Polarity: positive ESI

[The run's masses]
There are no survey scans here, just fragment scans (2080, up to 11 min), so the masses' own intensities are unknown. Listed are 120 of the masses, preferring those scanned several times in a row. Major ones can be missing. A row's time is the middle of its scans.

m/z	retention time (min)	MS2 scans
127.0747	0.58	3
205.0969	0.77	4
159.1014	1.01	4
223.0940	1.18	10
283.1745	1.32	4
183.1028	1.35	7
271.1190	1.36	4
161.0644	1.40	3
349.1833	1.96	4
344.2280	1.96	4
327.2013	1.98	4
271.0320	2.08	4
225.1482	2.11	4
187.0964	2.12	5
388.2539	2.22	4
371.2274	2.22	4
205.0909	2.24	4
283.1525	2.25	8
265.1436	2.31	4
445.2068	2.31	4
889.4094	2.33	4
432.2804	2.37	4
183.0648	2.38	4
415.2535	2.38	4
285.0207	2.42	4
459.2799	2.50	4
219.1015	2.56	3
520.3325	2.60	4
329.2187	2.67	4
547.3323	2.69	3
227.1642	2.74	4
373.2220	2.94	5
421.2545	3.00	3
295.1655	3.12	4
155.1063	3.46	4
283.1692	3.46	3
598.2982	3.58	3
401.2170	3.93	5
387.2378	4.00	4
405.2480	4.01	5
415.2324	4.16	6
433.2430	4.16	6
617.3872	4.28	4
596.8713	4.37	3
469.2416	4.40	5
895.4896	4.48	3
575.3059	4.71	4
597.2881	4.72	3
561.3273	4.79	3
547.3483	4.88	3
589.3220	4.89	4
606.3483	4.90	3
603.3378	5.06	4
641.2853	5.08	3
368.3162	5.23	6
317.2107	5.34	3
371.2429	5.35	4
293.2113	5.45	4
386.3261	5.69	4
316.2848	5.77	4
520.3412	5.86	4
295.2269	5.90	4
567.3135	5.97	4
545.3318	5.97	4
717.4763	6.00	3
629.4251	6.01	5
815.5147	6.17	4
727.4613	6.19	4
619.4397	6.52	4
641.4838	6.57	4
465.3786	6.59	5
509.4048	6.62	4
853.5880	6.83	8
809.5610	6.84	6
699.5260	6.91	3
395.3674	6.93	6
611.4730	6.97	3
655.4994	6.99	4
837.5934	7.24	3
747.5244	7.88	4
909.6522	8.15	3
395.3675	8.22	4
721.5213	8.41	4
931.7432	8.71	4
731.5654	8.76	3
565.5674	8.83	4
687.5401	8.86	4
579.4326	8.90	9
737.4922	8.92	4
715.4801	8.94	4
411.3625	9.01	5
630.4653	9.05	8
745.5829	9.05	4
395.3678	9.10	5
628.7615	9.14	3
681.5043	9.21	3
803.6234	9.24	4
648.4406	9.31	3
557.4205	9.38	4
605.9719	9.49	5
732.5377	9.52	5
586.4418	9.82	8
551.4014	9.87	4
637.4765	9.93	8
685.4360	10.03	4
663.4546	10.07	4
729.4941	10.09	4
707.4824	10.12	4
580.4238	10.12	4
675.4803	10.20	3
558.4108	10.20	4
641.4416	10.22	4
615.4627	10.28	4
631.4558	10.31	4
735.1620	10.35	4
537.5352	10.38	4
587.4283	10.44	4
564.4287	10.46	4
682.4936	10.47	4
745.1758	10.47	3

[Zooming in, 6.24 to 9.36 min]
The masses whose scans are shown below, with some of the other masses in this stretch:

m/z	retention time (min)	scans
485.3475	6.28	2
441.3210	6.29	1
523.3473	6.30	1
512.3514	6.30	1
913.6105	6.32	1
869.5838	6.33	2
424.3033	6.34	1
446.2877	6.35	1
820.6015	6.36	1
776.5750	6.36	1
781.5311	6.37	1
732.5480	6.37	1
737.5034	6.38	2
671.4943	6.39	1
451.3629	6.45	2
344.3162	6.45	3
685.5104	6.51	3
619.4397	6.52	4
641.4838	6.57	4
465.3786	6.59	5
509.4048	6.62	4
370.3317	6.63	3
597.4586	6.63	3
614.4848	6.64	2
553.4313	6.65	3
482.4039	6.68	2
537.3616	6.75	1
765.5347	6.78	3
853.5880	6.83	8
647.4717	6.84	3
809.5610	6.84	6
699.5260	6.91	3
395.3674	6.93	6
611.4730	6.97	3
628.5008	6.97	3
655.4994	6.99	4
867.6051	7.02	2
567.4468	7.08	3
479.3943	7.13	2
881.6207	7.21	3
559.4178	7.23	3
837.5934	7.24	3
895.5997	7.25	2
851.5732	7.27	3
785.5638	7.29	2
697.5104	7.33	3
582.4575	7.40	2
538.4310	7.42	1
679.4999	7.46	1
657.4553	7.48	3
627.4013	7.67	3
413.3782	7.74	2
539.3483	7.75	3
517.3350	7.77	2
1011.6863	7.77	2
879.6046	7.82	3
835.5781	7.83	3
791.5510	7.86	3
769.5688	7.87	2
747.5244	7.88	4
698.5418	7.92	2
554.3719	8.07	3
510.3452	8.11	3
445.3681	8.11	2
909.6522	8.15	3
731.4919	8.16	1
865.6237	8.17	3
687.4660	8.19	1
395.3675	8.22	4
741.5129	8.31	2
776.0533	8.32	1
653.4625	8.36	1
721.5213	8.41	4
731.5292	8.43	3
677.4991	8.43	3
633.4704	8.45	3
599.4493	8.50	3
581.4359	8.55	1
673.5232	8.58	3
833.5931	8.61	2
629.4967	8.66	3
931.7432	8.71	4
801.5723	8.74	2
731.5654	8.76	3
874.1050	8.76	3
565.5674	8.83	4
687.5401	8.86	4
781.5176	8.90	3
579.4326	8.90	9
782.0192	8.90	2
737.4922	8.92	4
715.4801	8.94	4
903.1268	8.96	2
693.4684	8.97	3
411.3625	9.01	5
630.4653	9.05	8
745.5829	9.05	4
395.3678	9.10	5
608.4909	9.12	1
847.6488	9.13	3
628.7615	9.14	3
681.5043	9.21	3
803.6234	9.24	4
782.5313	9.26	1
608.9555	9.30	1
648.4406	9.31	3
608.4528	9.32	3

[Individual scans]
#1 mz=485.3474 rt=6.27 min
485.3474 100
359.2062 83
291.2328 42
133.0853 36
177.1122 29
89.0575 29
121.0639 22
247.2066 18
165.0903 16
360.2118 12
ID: Tentative composition C27H49O7+. A better scan would help confirm this. (p = 0.81).
Ranked candidates for C27H48O7 [M+H]+:
- CCCCCCCCCc1ccc(OCCOCCOCCOCCOCCOCCO)cc1 0.22
- CCCCCCCCCOCCOCCOCCOCCOCCOCCOc1ccccc1 0.05
- CCCCCCCCCc1ccccc1OCCOCCOCCOCCOCCOCCO 0.04
- CCCCCCC(C)(C)c1ccc(OCCOCCOCCOCCOCCOCCO)cc1 0.04
- CCCCCC(C)(CC)c1ccc(OCCOCCOCCOCCOCCOCCO)cc1 0.04
- something else 0.61
Fragment ions:
- 121.0639: C8H9O+
- 165.0903: C10H13O2+
- 359.2062: C18H31O7+
- 485.3474: C27H49O7+ (precursor)

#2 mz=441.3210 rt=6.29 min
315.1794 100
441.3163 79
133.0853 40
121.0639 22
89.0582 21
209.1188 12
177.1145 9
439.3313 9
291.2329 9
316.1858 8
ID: By mass alone: 133.0853 C6H13O3+, 121.0639 C8H9O+. Possible markers: 133.0853 (polyethylene glycol unit). No formula scored well. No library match.

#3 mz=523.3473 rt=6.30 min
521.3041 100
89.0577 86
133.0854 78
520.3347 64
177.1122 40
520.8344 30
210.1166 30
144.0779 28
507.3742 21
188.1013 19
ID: Tentative composition C26H51O10+. Much of the strong signal is not assigned to this ion.

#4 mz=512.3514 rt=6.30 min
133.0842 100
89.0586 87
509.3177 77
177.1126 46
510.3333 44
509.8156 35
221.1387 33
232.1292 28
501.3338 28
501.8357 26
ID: No formula scored well. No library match.

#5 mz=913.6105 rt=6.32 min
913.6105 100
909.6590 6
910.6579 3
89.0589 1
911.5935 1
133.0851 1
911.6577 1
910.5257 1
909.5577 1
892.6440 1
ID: By mass alone: 133.0851 C6H13O3+, 89.0589 C4H9O2+. Possible markers: 89.0589 (polyethylene glycol unit). No formula scored well. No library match.

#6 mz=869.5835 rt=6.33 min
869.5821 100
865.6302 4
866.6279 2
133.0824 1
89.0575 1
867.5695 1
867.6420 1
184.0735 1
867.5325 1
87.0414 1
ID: Tentative composition C42H86NaO16+. This ion alone may not settle the call.

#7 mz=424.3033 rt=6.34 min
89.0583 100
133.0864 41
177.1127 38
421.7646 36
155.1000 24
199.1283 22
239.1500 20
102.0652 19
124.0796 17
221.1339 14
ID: No formula scored well. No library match.

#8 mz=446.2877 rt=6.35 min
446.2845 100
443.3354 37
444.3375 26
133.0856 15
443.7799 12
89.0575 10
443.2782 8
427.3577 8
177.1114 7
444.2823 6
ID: By mass alone: 133.0856 C6H13O3+. Possible markers: 133.0856 (polyethylene glycol unit). No formula scored well. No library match.

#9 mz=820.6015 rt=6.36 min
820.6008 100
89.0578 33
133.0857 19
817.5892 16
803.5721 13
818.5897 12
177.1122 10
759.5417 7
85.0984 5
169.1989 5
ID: Likely formula C40H82O15 ([M+NH4]+, ion C40H86NO15+).

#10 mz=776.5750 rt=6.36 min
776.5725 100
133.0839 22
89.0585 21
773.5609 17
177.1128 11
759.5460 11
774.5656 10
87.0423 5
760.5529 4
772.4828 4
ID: Tentative composition C38H82NO14+. A better scan would help confirm this.

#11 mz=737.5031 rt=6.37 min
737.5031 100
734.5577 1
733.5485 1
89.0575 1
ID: Tentative composition C36H74NaO13+. A better scan would help confirm this.

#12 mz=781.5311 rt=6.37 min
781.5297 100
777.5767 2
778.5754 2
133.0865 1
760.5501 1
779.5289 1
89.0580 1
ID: Tentative composition C38H78NaO14+. This ion alone may not settle the call.

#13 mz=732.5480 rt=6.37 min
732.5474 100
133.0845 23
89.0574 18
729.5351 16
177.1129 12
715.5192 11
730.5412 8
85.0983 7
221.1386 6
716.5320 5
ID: Tentative composition C36H78NO13+. A better scan would help confirm this.

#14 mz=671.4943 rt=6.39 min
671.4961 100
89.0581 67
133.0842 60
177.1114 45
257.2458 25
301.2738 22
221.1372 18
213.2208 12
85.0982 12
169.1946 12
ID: By mass alone: 169.1946 C12H25+. No formula scored well. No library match.

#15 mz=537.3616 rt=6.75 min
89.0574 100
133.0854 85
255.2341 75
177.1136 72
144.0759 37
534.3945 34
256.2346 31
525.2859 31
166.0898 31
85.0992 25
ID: By mass alone: 144.0759 C5H10N3O2+, 133.0854 C6H13O3+. Possible markers: 133.0854 (polyethylene glycol unit). No formula scored well. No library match.

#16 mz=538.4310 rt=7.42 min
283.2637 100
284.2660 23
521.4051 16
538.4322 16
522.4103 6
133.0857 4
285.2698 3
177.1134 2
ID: Tentative composition C28H60NO8+. This ion alone may not settle the call.

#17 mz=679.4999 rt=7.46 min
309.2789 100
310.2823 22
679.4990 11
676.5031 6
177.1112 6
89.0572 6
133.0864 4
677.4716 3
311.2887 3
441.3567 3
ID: Tentative composition C36H71O11+. This ion alone may not settle the call.

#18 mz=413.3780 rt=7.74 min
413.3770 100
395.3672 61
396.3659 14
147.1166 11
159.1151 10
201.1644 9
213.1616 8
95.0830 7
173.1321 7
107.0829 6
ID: Ion formula C29H49O+; adduct and structure open. (p = 1.00). Likely class: Steroids and steroid derivatives.
Ranked candidates for C29H48O [M+H]+:
- C=CCC(C)CCCC(C)C1CCC2C3=C(CCC21C)C1(C)CCC(O)CC1CC3 0.21
- Conicasterol, C=C1C(O)CCC2(C)C1CCC1=C3CCC(C(C)CCC(C)C(C)C)C3(C)CCC12 0.05
- CCCC(C)CC=CC(C)C1CCC2C3=C(CCC21C)C1(C)CCC(O)CC1CC3 0.04
- something else 0.70
Fragment ions:
- 147.1166: C11H15+
- 173.1321: C13H17+
- 395.3672: C29H47+ loss of H2O
- 413.3770: C29H49O+ (precursor)

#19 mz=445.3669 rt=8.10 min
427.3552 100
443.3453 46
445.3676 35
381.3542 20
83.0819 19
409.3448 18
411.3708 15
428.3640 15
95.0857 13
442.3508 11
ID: Ion formula C29H49O3+; adduct and structure open. (p = 0.91).
Fragment ions:
- 95.0857: C7H11+
- 409.3448: C29H45O+ loss of 2 H2O
- 427.3552: C29H47O2+ loss of H2O
- 428.3640: C29H48O2+•
- 445.3676: C29H49O3+ (precursor)

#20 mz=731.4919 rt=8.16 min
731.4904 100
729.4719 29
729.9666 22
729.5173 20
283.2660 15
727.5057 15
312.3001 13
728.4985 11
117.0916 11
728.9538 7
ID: No formula scored well. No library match.

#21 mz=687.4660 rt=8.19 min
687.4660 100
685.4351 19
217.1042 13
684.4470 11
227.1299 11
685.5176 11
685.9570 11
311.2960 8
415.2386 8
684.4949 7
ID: No formula scored well. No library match.

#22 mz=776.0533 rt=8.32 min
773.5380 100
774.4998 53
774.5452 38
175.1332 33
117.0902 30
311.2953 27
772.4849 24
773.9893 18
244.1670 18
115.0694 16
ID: By mass alone: 117.0902 C6H13O2+. No formula scored well. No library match.

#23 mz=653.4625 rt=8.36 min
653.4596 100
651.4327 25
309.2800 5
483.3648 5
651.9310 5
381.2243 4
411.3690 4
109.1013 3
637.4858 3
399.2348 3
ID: By mass alone: 109.1013 C8H13+. No formula scored well. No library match.

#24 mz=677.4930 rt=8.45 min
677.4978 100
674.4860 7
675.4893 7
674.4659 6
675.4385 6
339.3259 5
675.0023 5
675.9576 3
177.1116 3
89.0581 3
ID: No formula scored well. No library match.

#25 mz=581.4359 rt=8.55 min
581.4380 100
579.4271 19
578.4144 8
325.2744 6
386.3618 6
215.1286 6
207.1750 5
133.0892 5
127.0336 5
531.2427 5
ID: No formula scored well. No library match.

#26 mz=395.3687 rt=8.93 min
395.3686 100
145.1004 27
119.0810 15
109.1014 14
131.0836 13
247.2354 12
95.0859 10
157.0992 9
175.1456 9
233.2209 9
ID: By mass alone: 145.1004 C11H13+, 119.0810 C4H11N2O2+. No formula scored well. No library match.

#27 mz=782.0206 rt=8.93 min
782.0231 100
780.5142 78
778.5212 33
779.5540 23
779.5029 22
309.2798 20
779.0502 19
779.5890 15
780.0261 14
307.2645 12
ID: No formula scored well. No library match.

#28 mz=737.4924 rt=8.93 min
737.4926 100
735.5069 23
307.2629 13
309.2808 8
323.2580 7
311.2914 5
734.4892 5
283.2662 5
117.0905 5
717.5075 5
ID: By mass alone: 117.0905 C6H13O2+. No formula scored well. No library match.

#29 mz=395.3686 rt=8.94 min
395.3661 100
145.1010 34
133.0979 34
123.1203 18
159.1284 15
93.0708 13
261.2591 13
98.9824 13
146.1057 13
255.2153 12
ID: Tentative composition C29H47+. A better scan would help confirm this.

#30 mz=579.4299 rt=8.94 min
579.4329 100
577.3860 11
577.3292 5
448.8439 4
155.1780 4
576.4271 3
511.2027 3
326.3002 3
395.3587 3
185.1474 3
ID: No formula scored well. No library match.

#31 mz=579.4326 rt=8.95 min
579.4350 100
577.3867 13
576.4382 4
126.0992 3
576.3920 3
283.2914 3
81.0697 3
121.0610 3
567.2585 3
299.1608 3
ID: By mass alone: 81.0697 C6H9+. No formula scored well. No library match.

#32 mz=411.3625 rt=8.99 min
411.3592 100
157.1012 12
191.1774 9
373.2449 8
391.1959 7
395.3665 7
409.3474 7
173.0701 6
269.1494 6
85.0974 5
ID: Tentative composition C29H47O+. A better scan would help confirm this.

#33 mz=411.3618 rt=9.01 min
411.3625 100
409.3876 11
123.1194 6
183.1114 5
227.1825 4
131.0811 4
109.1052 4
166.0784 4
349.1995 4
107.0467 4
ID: Ion formula C29H47O+; adduct and structure open. A better scan would help confirm this.

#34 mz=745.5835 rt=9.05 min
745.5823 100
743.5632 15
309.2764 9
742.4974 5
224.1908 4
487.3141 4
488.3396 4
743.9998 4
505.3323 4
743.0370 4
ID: No formula scored well. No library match.

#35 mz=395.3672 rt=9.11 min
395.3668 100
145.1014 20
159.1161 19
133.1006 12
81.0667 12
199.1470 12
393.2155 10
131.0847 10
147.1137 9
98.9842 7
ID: Ion formula C29H47+; adduct and structure open.

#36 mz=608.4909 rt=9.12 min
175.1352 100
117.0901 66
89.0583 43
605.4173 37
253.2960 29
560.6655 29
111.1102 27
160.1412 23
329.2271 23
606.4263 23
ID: No formula scored well. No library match.

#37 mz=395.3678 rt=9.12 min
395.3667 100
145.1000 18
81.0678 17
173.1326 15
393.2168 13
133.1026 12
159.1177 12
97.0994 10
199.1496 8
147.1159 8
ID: Ion formula C29H47+; adduct and structure open. A better scan would help confirm this.

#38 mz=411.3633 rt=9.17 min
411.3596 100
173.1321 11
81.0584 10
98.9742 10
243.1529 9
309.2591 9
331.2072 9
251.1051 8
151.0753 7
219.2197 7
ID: Tentative composition C29H47O+. A better scan would help confirm this.

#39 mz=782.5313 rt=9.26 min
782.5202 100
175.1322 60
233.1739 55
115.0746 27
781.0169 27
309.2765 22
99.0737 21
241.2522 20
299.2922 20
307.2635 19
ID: By mass alone: 115.0746 C6H11O2+. No formula scored well. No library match.

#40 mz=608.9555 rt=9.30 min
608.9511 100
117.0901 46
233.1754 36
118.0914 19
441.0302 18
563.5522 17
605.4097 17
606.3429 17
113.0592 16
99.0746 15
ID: By mass alone: 117.0901 C6H13O2+, 113.0592 C6H9O2+. No formula scored well. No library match.

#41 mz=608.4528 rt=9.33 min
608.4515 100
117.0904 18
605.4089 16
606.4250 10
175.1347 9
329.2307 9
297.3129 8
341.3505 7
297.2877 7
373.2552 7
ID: By mass alone: 117.0904 C6H13O2+. No formula scored well. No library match.

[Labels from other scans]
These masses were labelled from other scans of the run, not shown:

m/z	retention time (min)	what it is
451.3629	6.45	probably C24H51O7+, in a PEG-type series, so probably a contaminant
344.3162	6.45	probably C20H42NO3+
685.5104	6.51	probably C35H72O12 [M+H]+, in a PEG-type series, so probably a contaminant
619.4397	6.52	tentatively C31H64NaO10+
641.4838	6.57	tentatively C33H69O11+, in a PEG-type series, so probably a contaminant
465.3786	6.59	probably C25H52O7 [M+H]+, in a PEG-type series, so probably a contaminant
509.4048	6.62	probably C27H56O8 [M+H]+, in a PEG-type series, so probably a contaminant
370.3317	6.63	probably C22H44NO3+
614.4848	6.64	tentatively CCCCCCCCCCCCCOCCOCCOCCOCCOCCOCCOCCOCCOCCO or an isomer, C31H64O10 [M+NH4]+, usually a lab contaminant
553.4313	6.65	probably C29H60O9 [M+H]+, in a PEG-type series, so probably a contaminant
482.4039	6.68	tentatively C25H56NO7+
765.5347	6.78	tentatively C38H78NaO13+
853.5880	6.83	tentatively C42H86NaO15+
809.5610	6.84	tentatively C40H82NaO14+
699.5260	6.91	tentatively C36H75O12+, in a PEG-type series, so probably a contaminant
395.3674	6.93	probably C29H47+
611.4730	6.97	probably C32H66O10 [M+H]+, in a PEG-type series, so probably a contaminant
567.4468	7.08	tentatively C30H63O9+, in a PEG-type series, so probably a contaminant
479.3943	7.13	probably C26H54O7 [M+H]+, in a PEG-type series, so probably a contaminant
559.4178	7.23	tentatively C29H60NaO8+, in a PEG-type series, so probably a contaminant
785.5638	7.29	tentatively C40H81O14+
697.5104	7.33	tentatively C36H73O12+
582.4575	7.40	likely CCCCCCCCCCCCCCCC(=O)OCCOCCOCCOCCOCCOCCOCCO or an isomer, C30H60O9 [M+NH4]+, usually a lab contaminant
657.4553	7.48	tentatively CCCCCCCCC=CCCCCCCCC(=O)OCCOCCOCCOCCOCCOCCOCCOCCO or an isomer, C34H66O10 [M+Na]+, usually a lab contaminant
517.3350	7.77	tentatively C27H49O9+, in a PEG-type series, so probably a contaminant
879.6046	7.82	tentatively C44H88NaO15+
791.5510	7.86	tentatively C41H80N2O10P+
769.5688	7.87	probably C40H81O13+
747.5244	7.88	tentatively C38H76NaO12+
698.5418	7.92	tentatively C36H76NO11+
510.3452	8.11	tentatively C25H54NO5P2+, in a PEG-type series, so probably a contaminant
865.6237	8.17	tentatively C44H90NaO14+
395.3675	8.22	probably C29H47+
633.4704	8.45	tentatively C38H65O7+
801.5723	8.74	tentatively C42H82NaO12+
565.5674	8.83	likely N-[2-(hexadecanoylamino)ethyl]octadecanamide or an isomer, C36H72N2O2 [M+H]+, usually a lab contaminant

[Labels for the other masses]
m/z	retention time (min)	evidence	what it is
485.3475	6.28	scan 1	tentatively C27H49O7+
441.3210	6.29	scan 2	unknown
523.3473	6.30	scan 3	tentatively C26H51O10+ (the spectrum may be mixed)
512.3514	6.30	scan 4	unknown
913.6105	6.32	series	probably an ethoxylated polymer, in a series 44.026 Da apart in neutral mass
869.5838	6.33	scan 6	tentatively C42H86NaO16+, in a PEG-type series, so probably a contaminant
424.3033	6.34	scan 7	unknown
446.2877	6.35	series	probably an ethoxylated polymer, in a series 44.026 Da apart in neutral mass
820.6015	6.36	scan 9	probably C40H82O15 [M+NH4]+
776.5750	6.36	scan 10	tentatively C38H82NO14+
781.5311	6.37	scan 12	tentatively C38H78NaO14+, in a PEG-type series, so probably a contaminant
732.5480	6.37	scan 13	tentatively C36H78NO13+
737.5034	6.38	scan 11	tentatively C36H74NaO13+, in a PEG-type series, so probably a contaminant
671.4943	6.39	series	probably an ethoxylated polymer, in a series 44.026 Da apart in neutral mass
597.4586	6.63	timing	probably [M+H]+ of the molecule that gives 614.4848 (tentatively CCCCCCCCCCCCCOCCOCCOCCOCCOCCOCCOCCOCCOCCO or an isomer), usually a lab contaminant
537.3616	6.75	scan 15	unknown
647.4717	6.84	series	probably an ethoxylated polymer, in a series 44.026 Da apart in neutral mass
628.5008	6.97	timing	probably [M+NH4]+ of the molecule that gives 611.4730 (C32H66O10), in a PEG-type series, so probably a contaminant
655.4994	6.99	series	probably an ethoxylated polymer, in a series 44.026 Da apart in neutral mass
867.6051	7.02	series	probably an ethoxylated polymer, in a series 44.026 Da apart in neutral mass
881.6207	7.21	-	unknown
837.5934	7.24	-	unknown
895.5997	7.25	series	probably an ethoxylated polymer, in a series 44.026 Da apart in neutral mass
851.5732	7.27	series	probably an ethoxylated polymer, in a series 44.026 Da apart in neutral mass
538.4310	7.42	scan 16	tentatively C28H60NO8+, in a PEG-type series, so probably a contaminant
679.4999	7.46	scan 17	tentatively C36H71O11+
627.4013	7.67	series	probably an ethoxylated polymer, in a series 44.026 Da apart in neutral mass
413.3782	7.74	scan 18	C29H49O+
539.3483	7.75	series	probably an ethoxylated polymer, in a series 44.026 Da apart in neutral mass
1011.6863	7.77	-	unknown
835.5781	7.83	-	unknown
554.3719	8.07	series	probably an ethoxylated polymer, in a series 44.026 Da apart in neutral mass
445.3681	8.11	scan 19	C29H49O3+
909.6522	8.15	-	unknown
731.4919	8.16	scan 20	unknown
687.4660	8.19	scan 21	unknown
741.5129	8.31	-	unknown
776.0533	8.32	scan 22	unknown
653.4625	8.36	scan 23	unknown
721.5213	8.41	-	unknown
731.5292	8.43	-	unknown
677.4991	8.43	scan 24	unknown
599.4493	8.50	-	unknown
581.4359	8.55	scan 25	unknown
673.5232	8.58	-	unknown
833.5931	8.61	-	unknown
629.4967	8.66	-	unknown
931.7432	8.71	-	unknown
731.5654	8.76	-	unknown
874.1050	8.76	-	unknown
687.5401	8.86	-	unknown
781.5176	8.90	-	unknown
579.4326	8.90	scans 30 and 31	unknown
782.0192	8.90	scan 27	unknown
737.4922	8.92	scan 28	unknown
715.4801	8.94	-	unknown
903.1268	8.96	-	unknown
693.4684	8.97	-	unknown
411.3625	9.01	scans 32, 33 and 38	tentatively C29H47O+
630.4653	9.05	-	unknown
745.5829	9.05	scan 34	unknown
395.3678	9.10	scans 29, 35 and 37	tentatively C29H47+
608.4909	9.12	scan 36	unknown
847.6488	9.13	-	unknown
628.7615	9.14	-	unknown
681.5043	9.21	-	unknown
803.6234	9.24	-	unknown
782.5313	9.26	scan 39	unknown
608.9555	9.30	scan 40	unknown
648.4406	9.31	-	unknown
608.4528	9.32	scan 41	unknown

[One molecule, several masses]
- At 6.64 min, 2 masses probably come from one molecule, tentatively CCCCCCCCCCCCCOCCOCCOCCOCCOCCOCCOCCOCCOCCO or an isomer (C31H64O10), usually a lab contaminant: 614.4848 [M+NH4]+ and 597.4586 [M+H]+.
- At 6.97 min, 2 masses probably come from one molecule, C32H66O10, in a PEG-type series, so probably a contaminant: 611.4730 [M+H]+ and 628.5008 [M+NH4]+.